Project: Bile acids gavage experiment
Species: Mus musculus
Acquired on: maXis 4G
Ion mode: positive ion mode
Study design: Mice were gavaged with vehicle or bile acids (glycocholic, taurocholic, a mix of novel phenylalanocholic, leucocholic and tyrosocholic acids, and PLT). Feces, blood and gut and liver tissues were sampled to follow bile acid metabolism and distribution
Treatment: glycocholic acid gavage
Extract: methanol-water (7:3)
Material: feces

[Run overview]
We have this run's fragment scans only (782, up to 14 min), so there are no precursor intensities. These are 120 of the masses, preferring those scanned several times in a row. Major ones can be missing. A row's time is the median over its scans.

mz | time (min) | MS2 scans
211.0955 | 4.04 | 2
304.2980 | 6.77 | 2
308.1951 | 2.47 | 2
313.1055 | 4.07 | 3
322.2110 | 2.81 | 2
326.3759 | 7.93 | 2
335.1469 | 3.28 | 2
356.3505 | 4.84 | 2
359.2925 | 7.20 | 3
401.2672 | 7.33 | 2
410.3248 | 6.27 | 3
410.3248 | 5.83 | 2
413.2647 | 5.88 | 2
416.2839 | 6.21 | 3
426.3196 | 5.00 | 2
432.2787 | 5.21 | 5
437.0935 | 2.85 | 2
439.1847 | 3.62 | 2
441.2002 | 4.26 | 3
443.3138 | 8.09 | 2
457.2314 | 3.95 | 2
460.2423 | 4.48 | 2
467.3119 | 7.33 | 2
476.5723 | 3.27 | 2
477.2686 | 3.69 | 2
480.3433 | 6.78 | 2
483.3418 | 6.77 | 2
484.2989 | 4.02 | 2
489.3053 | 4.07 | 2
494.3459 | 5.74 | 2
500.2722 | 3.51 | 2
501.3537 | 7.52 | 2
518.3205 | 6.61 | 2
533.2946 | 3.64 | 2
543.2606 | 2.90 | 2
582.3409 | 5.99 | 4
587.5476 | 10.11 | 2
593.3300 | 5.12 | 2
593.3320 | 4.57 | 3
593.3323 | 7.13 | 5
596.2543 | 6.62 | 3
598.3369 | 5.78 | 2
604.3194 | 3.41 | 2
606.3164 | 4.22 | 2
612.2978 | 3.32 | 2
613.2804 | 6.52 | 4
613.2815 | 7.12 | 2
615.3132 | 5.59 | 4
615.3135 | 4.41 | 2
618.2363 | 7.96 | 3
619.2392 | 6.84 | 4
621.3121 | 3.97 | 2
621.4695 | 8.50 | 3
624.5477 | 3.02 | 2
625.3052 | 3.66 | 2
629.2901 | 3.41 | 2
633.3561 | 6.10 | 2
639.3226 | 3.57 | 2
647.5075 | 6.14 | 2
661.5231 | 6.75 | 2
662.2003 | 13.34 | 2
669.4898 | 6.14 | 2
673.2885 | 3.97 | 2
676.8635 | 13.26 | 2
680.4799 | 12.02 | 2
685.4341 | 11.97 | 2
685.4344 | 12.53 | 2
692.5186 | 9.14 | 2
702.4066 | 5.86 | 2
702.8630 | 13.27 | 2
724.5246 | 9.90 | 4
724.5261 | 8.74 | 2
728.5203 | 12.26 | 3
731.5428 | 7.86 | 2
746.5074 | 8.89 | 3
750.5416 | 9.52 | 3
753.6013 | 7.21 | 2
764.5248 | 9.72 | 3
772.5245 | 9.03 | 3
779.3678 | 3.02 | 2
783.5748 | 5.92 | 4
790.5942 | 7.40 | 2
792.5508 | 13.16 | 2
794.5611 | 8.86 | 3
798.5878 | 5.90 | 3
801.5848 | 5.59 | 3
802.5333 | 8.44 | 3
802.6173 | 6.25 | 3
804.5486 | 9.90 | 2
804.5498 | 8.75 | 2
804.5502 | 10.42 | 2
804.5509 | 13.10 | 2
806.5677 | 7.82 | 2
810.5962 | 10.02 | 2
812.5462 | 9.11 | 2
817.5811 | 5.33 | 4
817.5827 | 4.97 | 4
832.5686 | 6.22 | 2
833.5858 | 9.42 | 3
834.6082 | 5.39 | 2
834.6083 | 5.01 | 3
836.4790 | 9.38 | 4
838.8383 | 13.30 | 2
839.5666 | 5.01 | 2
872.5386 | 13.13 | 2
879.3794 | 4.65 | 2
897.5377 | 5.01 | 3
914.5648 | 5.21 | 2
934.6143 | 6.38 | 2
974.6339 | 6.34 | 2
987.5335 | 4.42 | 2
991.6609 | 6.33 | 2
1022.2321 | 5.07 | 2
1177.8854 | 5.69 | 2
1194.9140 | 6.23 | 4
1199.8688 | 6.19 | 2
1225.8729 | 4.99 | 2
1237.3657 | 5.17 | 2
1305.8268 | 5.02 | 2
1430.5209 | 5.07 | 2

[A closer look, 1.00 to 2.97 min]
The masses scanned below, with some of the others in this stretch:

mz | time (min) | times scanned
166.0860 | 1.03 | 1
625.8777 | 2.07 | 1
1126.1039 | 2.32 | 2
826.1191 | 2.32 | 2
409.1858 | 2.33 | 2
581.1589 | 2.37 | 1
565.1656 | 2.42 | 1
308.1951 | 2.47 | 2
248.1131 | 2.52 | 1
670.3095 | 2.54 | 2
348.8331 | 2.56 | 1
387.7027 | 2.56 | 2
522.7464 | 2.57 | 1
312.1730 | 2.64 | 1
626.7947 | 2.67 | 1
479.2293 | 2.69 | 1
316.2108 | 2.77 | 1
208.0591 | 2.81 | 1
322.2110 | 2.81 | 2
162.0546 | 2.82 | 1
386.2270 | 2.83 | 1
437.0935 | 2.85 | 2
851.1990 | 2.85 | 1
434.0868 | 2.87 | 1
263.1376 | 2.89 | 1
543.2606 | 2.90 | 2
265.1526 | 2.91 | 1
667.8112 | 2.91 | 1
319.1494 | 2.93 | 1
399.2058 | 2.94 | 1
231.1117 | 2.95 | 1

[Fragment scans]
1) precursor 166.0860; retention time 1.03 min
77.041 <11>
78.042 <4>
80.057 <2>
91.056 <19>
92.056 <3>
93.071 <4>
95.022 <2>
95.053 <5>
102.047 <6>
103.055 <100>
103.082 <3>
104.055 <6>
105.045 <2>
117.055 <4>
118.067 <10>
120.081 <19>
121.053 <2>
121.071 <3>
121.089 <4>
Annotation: [M+H]+ of C9H11NO2; a weak lead is Phenylalanine, NC(Cc1ccccc1)C(=O)O or something close to it. A better scan would help confirm this. Confidence 0.50.
Annotated peaks:
- 93.071 C7H9+
- 103.055 C8H7+
- 118.067 C8H8N+
- 120.081 C8H10N+
Structure candidates for C9H11NO2 [M+H]+, most likely first:
- 0.29 Phenylalanine, NC(Cc1ccccc1)C(=O)O
- 0.71 not listed

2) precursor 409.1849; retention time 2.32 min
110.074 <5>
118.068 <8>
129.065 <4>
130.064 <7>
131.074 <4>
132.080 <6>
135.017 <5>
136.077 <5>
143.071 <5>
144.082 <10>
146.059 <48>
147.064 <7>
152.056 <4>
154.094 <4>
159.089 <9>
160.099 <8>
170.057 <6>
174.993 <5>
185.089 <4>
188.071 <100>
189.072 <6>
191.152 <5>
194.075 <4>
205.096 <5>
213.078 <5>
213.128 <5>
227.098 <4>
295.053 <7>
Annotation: Likely formula C22H24N4O4 ([M+H]+, ion C22H25N4O4+). A better scan would help confirm this. Confidence 0.88.
Annotated peaks:
- 129.065 C5H9N2O2+
- 132.080 C9H10N+
- 136.077 C8H10NO+
- 143.071 C7H11O3+
- 146.059 C7H6N4+•
- 159.089 C5H11N4O2+
- 170.057 C6H8N3O3+
- 188.071 C11H10NO2+
- 205.096 C11H13N2O2+
- 213.078 C11H9N4O+
- 213.128 C15H17O+

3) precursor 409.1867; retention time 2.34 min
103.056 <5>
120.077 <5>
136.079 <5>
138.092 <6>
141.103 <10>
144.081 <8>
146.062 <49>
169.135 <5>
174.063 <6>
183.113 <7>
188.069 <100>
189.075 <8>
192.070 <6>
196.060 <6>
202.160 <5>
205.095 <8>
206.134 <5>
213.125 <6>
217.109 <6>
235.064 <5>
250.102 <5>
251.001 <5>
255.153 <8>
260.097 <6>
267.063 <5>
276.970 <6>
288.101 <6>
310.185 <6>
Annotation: Tentative composition C22H25N4O4+. Confidence 0.55.
Annotated peaks:
- 120.077 C3H10N3O2+
- 138.092 C8H12NO+
- 141.103 C7H13N2O+
- 144.081 C10H10N+
- 169.135 C9H17N2O+
- 183.113 C9H15N2O2+
- 188.069 C9H8N4O+•
- 196.060 C9H10NO4+
- 202.160 C14H20N+
- 205.095 C6H13N4O4+
- 213.125 C10H17N2O3+
- 217.109 C11H13N4O+

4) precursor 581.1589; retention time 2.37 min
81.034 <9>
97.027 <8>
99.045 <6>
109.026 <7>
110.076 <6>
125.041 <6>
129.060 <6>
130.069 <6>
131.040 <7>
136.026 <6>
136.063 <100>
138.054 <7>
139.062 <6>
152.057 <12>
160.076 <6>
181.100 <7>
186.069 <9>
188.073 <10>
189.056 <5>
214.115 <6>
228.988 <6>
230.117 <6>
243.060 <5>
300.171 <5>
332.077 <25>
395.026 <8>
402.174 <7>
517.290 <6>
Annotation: Tentative composition C20H26N10O9P+. Confidence 0.56. Likely class: Purine nucleotides.
Annotated peaks:
- 81.034 C5H5O+
- 99.045 C5H7O2+
- 139.062 C5H7N4O+
- 189.056 C11H9O3+
Structure candidates for C20H25N10O9P [M+H]+, most likely first:
- 0.37 Nc1nc2c(ncn2C2CC(O)C(COP(=O)(O)OC3CC(n4cnc5c(N)ncnc54)OC3CO)O2)c(=O)[nH]1
- 0.05 Nc1nc2c(ncn2C2CC(OP(=O)(O)OCC3OC(n4cnc5c(N)ncnc54)CC3O)C(CO)O2)c(=O)[nH]1
- 0.58 not listed

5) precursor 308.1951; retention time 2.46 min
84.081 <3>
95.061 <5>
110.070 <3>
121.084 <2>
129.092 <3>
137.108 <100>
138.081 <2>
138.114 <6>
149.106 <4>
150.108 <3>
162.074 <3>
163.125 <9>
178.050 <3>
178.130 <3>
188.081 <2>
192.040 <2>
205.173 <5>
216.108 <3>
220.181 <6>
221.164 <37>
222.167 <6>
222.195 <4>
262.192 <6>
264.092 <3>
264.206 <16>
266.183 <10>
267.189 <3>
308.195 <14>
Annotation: Likely formula C16H25N3O3 ([M+H]+, ion C16H26N3O3+). A better scan would help confirm this. Confidence 0.75.
Annotated peaks:
- 95.061 C5H7N2+
- 137.108 C8H13N2+
- 220.181 C13H22N3+
- 221.164 C13H21N2O+
- 262.192 C15H24N3O+
- 264.206 C15H26N3O+
- 308.195 precursor

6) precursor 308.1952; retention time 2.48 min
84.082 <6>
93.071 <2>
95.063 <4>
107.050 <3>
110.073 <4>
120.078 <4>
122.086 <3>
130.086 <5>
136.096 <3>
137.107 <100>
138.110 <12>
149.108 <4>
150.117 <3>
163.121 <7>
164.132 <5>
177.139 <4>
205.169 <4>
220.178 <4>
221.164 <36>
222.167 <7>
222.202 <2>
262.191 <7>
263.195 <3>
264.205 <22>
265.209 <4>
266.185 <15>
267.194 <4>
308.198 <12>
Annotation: Likely formula C16H25N3O3 ([M+H]+, ion C16H26N3O3+). A better scan would help confirm this. Confidence 0.75.
Annotated peaks:
- 84.082 C5H10N+
- 130.086 C6H12NO2+
- 137.107 C8H13N2+
- 149.108 C9H13N2+
- 177.139 C11H17N2+
- 205.169 C13H21N2+
- 221.164 C13H21N2O+
- 262.191 C15H24N3O+
- 266.185 C14H24N3O2+
- 308.198 precursor

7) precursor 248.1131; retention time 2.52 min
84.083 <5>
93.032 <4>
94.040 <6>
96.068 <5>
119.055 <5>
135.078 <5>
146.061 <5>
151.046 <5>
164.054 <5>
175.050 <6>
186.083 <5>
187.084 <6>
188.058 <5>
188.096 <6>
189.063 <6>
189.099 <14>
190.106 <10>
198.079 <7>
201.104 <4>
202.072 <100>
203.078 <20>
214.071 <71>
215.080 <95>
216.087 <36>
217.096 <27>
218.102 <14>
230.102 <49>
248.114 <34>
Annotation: Tentative composition C11H14N5O2+. Confidence 0.57.
Annotated peaks:
- 94.040 C4H4N3+
- 146.061 C9H8NO+
- 175.050 C9H7N2O2+
- 188.058 C8H6N5O+
- 198.079 C10H8N5+
- 202.072 C9H8N5O+
- 215.080 C10H9N5O+•
- 216.087 C10H10N5O+
- 217.096 C10H11N5O+•
- 248.114 precursor
Structure candidates for C11H13N5O2 [M+H]+, most likely first:
- 0.15 CC(CO)c1cn2c3nc[nH]c3c(=O)n(C)c2n1 (in silico)
- 0.85 not listed

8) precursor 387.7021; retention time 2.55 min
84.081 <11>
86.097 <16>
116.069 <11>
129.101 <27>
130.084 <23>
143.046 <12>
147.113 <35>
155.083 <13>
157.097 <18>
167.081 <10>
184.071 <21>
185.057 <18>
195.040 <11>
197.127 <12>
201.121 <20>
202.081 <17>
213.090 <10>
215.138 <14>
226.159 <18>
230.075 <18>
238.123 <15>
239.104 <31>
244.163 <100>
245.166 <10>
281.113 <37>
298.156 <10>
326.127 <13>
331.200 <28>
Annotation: Low-mass fragments fit 147.113 C6H15N2O2+, 86.097 C5H12N+, 84.081 C5H10N+.

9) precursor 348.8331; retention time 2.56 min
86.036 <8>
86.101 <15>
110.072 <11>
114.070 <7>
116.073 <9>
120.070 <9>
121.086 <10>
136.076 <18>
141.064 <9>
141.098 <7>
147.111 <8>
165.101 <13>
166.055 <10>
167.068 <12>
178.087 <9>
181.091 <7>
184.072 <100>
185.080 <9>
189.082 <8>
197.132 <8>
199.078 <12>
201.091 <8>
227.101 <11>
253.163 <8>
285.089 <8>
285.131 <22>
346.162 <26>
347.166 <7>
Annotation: Low-mass fragments fit 121.086 C5H13O3+.

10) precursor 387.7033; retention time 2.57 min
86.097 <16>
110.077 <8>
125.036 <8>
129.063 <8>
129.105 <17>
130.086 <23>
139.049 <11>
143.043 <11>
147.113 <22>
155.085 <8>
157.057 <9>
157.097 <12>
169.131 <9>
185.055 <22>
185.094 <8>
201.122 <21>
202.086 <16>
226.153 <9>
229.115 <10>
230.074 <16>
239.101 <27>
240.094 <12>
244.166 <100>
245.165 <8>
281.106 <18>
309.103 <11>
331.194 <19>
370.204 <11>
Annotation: Low-mass fragments fit 86.097 C5H12N+. Possible markers: 86.097 (leucine or isoleucine immonium).

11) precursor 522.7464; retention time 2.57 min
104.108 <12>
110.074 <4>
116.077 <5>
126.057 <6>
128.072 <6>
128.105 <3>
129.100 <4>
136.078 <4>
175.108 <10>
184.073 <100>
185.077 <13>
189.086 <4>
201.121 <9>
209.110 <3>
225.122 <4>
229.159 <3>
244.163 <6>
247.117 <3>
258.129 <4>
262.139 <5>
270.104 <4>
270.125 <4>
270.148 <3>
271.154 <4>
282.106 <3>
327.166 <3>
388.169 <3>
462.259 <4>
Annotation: Low-mass fragments fit 128.072 C6H10NO2+, 104.108 C5H14NO+.

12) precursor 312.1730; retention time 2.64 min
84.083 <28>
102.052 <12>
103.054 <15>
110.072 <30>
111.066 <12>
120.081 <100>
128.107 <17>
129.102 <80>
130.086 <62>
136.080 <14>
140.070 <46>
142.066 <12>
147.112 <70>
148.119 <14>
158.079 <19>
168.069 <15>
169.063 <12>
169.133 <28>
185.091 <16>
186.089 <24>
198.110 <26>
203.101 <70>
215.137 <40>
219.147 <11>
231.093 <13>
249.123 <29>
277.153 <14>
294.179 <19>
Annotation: Low-mass fragments fit 147.112 C6H15N2O2+, 142.066 C10H8N+, 120.081 C8H10N+. Possible markers: 120.081 (phenylalanine immonium).

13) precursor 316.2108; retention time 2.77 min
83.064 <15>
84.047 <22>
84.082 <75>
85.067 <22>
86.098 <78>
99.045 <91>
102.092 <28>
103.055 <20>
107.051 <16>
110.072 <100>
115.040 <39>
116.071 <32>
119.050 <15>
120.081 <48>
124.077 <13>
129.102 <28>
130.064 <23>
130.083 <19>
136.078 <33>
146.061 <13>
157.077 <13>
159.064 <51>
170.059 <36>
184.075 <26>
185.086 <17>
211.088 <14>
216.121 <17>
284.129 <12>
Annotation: [M+H]+ of C16H29NO5; best candidate, uncertain: COC(=O)CCC(=O)OCCN1C(C)(C)CC(O)CC1(C)C. Confidence 0.69.
Annotated peaks:
- 84.082 C5H10N+
- 86.098 C5H12N+
- 99.045 C5H7O2+
- 102.092 C5H12NO+
- 103.055 C8H7+
- 115.040 C5H7O3+
- 116.071 C5H10NO2+
- 119.050 C8H7O+
- 120.081 C8H10N+
- 124.077 C7H10NO+
- 146.061 C9H8NO+
- 170.059 C8H10O4+•
Structure candidates for C16H29NO5 [M+H]+, most likely first:
- 0.69 COC(=O)CCC(=O)OCCN1C(C)(C)CC(O)CC1(C)C
- 0.31 not listed

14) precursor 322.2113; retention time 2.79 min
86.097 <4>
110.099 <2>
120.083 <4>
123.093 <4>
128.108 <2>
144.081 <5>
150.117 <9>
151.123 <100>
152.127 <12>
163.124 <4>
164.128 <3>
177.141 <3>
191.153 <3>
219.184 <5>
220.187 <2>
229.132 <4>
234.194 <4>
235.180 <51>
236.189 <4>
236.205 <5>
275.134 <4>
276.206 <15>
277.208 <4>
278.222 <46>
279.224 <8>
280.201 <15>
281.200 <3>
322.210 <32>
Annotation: Tentative formulas, best first: C17H28N3O3+, score 0.82. The first would be C17H27N3O3 as [M+H]+. Under C17H28N3O3+: fragment formulas: 280.201 C15H26N3O2+, 278.222 C16H28N3O+, 276.206 C16H26N3O+, 235.180 C14H23N2O+, 163.124 C10H15N2+, 151.123 C9H15N2+, 144.081 C10H10N+. Losses from the precursor: C2H2O to 280.201, CO2 to 278.222.

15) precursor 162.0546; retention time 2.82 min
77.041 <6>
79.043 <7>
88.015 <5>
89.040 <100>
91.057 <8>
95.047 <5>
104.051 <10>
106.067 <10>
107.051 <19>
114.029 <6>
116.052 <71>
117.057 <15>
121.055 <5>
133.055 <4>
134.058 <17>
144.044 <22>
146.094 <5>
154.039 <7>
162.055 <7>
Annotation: Tentative composition C9H8NO2+. A better scan would help confirm this. Some main peaks are unassigned, so the spectrum may be mixed.

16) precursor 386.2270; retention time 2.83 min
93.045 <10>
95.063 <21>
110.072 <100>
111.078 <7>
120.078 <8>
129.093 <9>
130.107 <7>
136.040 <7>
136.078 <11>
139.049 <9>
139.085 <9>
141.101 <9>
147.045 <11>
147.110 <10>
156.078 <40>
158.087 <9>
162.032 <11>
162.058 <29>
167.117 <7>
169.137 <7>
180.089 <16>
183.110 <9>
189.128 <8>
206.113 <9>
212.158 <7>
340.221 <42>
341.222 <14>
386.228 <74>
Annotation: Not annotated.

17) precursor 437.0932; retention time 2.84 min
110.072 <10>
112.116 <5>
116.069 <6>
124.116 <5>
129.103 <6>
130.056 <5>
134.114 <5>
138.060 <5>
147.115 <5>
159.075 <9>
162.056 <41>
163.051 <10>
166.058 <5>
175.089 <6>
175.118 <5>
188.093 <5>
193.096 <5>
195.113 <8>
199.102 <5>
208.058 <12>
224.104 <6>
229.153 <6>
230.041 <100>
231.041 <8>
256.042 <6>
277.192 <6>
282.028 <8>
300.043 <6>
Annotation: Tentative composition C20H18N2NaO8+. A better scan would help confirm this. Confidence 0.85.
Annotated peaks:
- 162.056 C9H8NO2+
- 208.058 C8H11NNaO4+
- 230.041 C10H9NNaO4+
- 256.042 C8H11NNaO7+

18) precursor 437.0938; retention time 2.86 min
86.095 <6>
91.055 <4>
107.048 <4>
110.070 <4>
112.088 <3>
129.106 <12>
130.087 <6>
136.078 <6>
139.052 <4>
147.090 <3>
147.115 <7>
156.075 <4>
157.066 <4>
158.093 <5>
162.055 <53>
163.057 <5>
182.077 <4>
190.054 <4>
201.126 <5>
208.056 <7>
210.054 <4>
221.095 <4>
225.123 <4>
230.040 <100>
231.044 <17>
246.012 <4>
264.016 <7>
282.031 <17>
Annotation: Tentative composition C20H18N2NaO8+. Confidence 0.87.
Annotated peaks:
- 91.055 C7H7+
- 130.087 C6H12NO2+
- 162.055 C9H8NO2+

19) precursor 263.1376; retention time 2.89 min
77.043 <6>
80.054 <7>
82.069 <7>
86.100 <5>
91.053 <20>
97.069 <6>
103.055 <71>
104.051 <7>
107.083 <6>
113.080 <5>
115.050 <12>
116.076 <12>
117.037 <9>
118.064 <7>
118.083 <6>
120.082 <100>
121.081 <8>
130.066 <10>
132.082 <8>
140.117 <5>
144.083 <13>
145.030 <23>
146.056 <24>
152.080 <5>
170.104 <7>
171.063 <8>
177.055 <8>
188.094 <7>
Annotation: Tentative composition C14H19N2O3+. Confidence 0.56.
Annotated peaks:
- 103.055 C8H7+
- 115.050 C4H7N2O2+
- 120.082 C8H10N+
- 130.066 C9H8N+
- 145.030 C9H5O2+
- 177.055 C10H9O3+

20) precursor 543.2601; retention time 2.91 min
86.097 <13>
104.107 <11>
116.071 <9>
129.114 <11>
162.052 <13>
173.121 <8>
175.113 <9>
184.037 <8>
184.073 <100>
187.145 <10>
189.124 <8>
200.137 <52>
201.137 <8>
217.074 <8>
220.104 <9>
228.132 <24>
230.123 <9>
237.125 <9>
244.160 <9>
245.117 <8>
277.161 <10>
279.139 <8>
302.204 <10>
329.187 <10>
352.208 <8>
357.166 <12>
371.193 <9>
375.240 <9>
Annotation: Low-mass fragments fit 116.071 C5H10NO2+, 104.107 C5H14NO+, 86.097 C5H12N+.

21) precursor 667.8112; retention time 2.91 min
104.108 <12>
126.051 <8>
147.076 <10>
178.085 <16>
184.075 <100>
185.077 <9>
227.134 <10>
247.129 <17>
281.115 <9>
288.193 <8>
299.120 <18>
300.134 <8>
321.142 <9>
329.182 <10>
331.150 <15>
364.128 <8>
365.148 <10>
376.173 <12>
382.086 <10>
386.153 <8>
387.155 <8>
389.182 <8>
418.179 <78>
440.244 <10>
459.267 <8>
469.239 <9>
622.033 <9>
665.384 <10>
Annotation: Low-mass fragments fit 147.076 C5H11N2O3+, 104.108 C5H14NO+.

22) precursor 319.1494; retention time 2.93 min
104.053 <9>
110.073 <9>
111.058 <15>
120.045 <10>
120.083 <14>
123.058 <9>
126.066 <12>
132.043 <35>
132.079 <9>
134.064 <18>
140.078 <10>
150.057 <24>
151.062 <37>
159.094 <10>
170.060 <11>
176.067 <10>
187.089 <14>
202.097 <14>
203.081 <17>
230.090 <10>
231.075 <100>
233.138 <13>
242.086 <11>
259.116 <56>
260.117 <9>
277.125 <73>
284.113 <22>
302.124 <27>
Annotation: Likely formula C14H18N6O3 ([M+H]+, ion C14H19N6O3+). Confidence 0.77.
Annotated peaks:
- 120.045 C7H6NO+
- 126.066 C5H8N3O+
- 132.043 C6H4N4+•
- 151.062 C6H7N4O+
- 170.060 C11H8NO+
- 202.097 C11H12N3O+
- 231.075 C10H9N5O2+•
- 284.113 C14H14N5O2+
- 302.124 C14H16N5O3+

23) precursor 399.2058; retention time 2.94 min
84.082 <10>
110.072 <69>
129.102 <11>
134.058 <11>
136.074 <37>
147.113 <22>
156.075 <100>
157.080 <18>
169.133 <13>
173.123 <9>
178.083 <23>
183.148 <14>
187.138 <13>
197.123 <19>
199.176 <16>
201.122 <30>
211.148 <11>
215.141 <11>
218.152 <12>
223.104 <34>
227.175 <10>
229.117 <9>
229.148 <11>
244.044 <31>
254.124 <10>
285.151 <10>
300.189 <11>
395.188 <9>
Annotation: Low-mass fragments fit 84.082 C5H10N+.

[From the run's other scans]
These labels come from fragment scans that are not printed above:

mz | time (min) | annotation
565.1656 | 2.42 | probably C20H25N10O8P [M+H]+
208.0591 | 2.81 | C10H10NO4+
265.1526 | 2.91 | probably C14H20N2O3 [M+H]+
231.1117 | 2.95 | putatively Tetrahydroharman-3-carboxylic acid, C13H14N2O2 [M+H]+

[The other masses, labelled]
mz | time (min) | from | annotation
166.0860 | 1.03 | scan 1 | tentatively Phenylalanine or an isomer, C9H11NO2 [M+H]+
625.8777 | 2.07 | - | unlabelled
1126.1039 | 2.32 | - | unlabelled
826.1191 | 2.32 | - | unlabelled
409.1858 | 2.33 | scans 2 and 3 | probably C22H24N4O4 [M+H]+
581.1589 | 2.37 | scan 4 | tentatively C20H26N10O9P+
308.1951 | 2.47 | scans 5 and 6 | probably C16H25N3O3 [M+H]+
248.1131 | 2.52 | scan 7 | tentatively C11H14N5O2+
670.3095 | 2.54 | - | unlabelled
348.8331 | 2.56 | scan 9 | unlabelled
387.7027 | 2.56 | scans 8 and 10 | unlabelled
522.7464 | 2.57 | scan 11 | unlabelled
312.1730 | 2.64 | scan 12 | unlabelled
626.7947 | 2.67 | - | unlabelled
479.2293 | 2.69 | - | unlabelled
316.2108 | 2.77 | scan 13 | tentatively COC(=O)CCC(=O)OCCN1C(C)(C)CC(O)CC1(C)C, C16H29NO5 [M+H]+, usually a lab contaminant
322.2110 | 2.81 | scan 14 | unlabelled
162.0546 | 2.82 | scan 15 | tentatively C9H8NO2+ (the spectrum may be mixed)
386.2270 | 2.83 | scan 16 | unlabelled
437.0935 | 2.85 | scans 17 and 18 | tentatively C20H18N2NaO8+
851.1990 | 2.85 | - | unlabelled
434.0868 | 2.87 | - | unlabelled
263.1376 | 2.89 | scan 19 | tentatively C14H19N2O3+
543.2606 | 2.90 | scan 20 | unlabelled
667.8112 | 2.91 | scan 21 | unlabelled
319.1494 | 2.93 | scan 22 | probably C14H18N6O3 [M+H]+
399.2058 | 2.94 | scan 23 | unlabelled